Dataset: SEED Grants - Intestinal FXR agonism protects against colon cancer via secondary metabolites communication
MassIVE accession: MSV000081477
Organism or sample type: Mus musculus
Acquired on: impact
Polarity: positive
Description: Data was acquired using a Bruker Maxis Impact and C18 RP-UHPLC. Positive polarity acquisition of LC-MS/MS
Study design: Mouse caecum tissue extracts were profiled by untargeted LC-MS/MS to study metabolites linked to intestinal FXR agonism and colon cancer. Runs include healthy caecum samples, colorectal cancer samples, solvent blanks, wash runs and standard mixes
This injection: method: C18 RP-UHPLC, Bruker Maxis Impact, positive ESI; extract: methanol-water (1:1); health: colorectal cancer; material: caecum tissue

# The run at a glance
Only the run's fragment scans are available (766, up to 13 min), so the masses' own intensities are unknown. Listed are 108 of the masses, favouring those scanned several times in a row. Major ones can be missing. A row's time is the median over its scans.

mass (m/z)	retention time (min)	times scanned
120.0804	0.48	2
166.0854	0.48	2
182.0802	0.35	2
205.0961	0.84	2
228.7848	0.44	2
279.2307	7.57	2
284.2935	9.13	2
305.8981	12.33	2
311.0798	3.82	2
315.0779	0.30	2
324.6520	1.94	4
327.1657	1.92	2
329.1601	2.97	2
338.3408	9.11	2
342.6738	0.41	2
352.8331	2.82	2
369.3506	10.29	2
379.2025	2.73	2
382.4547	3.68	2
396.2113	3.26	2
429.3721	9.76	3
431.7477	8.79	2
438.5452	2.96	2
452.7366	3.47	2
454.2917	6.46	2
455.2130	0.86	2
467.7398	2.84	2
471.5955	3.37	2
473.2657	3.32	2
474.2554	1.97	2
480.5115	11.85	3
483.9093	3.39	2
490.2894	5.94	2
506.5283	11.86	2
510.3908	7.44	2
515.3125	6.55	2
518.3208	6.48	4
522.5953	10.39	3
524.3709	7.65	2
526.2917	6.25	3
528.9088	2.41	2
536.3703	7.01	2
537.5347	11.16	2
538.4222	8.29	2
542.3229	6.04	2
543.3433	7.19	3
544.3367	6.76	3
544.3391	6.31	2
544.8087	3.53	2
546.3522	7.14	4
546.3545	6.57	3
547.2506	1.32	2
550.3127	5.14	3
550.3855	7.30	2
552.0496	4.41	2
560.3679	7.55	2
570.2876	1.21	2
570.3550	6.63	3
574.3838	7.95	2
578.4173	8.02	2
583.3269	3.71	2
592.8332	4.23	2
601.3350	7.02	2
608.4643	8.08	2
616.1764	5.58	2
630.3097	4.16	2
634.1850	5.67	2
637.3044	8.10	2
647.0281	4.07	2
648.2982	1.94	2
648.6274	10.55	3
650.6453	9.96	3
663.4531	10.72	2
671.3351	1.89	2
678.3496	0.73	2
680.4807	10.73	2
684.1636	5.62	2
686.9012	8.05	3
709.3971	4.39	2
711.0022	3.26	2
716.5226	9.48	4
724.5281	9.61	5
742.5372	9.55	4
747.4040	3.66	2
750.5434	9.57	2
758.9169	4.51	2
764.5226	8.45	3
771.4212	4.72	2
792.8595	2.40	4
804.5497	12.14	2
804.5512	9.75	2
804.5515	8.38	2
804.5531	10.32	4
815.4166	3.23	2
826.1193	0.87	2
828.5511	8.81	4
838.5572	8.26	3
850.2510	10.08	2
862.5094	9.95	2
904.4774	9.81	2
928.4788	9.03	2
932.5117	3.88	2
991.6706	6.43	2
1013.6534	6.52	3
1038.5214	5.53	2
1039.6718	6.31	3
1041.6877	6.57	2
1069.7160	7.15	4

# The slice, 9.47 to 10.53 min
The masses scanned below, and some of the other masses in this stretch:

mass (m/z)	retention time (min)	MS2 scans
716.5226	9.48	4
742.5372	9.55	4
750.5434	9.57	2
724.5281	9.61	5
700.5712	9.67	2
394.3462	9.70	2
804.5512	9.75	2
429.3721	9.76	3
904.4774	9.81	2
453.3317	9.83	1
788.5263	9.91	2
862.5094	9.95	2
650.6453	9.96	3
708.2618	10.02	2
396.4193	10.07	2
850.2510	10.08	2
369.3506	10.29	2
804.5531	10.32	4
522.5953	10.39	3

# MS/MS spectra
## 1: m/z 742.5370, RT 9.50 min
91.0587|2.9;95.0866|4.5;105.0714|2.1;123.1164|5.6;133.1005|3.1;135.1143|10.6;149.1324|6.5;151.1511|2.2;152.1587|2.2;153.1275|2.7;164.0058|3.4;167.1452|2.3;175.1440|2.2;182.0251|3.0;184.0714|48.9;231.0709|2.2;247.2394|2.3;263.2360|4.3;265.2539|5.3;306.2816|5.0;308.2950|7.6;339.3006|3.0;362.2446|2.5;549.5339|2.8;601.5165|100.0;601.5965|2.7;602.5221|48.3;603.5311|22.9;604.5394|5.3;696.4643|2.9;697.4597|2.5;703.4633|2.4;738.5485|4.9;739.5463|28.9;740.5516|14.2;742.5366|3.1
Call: The ion is C41H77NO8P+. Confidence 0.99.
Annotated peaks: m/z 742.5366 precursor; m/z 603.5311 C39H71O4+; m/z 601.5165 C39H69O4+; m/z 308.2950 C20H38NO+; m/z 263.2360 C18H31O+; m/z 184.0714 C5H15NO4P+; m/z 149.1324 C11H17+; m/z 123.1164 C9H15+

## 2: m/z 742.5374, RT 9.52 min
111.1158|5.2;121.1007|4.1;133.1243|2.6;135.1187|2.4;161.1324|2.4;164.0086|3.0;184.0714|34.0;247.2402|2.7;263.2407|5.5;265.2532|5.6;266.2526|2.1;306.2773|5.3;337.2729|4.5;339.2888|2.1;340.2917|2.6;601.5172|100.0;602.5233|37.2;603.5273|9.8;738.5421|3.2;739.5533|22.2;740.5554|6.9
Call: The ion is C41H77NO8P+. Confidence 0.99.
Annotated peaks: m/z 601.5172 C39H69O4+; m/z 337.2729 C21H37O3+; m/z 306.2773 C20H36NO+; m/z 265.2532 C18H33O+; m/z 184.0714 C5H15NO4P+; m/z 121.1007 C9H13+; m/z 111.1158 C8H15+

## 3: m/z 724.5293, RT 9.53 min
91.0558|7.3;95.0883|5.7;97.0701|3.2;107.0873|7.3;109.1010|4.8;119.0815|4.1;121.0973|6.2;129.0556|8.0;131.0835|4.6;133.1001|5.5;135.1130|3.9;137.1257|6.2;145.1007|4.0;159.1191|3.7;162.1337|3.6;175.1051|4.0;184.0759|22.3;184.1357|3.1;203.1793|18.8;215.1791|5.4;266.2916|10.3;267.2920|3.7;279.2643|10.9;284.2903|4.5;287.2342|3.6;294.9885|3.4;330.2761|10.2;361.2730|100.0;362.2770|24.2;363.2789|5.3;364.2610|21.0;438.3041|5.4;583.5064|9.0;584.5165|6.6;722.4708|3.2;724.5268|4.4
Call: The ion is C41H75NO7P+. Confidence 1.00. Likely class: Glycerophospholipids.
Annotated peaks: m/z 724.5268 precursor; m/z 584.5165 C35H71NO3P+; m/z 583.5064 C39H67O3+; m/z 361.2730 C23H37O3+; m/z 215.1791 C16H23+; m/z 203.1793 C15H23+; m/z 184.0759 C12H10NO+; m/z 133.1001 C10H13+; m/z 109.1010 C8H13+

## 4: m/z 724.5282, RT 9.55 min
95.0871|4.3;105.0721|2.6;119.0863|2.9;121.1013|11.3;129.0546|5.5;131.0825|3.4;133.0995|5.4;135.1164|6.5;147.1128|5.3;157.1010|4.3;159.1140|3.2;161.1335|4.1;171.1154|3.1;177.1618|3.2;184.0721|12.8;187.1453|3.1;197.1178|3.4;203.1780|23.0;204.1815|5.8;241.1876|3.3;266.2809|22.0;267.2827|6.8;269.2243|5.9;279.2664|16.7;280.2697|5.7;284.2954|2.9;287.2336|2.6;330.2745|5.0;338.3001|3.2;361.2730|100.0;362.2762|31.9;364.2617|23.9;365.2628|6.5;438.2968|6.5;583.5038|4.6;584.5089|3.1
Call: The ion is C41H75NO7P+. Confidence 1.00.
Annotated peaks: m/z 583.5038 C39H67O3+; m/z 438.2968 C21H45NO6P+; m/z 361.2730 C23H37O3+; m/z 279.2664 C19H35O+; m/z 269.2243 C20H29+; m/z 203.1780 C15H23+; m/z 184.0721 C5H15NO4P+; m/z 157.1010 C12H13+; m/z 135.1164 C10H15+; m/z 129.0546 C6H9O3+; m/z 121.1013 C9H13+

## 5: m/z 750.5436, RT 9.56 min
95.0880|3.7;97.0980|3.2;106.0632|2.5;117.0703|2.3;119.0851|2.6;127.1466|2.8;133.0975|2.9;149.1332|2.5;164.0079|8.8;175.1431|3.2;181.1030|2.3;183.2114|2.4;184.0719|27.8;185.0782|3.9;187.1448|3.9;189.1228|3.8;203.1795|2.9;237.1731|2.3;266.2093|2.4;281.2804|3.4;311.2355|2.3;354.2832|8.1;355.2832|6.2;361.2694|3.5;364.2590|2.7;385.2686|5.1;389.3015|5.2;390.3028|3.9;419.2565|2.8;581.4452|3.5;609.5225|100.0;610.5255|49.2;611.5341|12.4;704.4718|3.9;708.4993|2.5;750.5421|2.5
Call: The ion is C43H77NO7P+. Confidence 0.99.
Annotated peaks: m/z 750.5421 precursor; m/z 609.5225 C41H69O3+; m/z 389.3015 C25H41O3+; m/z 385.2686 C18H42O6P+; m/z 355.2832 C21H39O4+; m/z 184.0719 C5H15NO4P+

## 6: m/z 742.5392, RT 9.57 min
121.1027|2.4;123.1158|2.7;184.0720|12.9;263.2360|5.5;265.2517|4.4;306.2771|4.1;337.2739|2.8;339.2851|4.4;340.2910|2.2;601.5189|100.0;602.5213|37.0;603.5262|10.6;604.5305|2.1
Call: The ion is C41H77NO8P+. Confidence 0.99. Likely class: Glycerophospholipids.
Annotated peaks: m/z 601.5189 C39H69O4+; m/z 306.2771 C20H36NO+; m/z 265.2517 C18H33O+; m/z 263.2360 C18H31O+; m/z 184.0720 C5H15NO4P+

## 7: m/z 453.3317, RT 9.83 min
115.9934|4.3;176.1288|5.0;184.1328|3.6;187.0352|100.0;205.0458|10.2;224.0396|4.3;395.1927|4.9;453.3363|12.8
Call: Ion formula probably C28H46NaO3+. Confidence 0.58.
Annotated peaks: m/z 453.3363 precursor; m/z 187.0352 C9H8NaO3+
Candidates for C28H46O3 [M+Na]+, with the chance of each: Cc1c(O)cc2c(c1C=O)OC(C)(CCCC(C)CCCC(C)CCCC(C)C)CC2 0.11; Cc1cc(O)c(C=O)c2c1OC(C)(CCCC(C)CCCC(C)CCCC(C)C)CC2 0.10; CC(=O)c1c(O)ccc2c1OC(C)(CCCC(C)CCCC(C)CCCC(C)C)CC2 0.06; CC(=O)c1cc2c(cc1O)OC(C)(CCCC(C)CCCC(C)CCCC(C)C)CC2 0.04; none of these 0.69

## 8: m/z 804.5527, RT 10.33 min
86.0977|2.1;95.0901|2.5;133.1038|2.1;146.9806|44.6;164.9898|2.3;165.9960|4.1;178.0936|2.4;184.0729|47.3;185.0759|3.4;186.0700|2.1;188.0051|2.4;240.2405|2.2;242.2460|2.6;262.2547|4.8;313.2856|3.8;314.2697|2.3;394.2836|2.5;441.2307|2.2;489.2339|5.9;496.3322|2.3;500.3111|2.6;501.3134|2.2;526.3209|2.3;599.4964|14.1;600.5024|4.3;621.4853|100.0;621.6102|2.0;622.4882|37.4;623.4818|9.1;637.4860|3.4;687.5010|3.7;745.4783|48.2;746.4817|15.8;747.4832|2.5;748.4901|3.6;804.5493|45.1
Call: C44H80NNaO8P+; most likely C44H80NO8P as [M+Na]+. No structure assigned. Confidence 0.80.
Annotated peaks: m/z 804.5493 precursor; m/z 745.4783 C41H71NaO8P+ (loss of C3H9N); m/z 489.2339 C25H39NaO6P+; m/z 146.9806 C2H5NaO4P+

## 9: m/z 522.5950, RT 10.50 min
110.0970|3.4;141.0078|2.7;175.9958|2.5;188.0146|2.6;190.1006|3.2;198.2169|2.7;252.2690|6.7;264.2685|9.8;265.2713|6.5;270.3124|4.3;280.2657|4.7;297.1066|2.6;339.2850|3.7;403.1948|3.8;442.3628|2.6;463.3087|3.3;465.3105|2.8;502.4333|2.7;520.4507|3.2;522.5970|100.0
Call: Ion formula probably C36H76N+.

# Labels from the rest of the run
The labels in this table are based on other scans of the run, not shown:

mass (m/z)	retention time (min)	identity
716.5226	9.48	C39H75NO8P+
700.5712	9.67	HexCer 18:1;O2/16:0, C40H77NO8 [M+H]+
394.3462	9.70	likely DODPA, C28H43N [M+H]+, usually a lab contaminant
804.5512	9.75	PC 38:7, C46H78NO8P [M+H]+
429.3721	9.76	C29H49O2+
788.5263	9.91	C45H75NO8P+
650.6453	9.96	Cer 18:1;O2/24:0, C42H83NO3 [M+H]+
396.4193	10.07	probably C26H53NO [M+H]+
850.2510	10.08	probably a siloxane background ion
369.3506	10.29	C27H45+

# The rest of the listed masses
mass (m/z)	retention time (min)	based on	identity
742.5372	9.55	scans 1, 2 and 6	C41H77NO8P+
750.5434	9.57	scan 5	C43H77NO7P+
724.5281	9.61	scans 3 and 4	C41H75NO7P+
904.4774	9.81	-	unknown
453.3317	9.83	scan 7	tentatively C28H46NaO3+
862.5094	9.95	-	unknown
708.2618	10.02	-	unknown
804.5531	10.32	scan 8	probably C44H80NO8P [M+Na]+
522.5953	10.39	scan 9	tentatively C36H76N+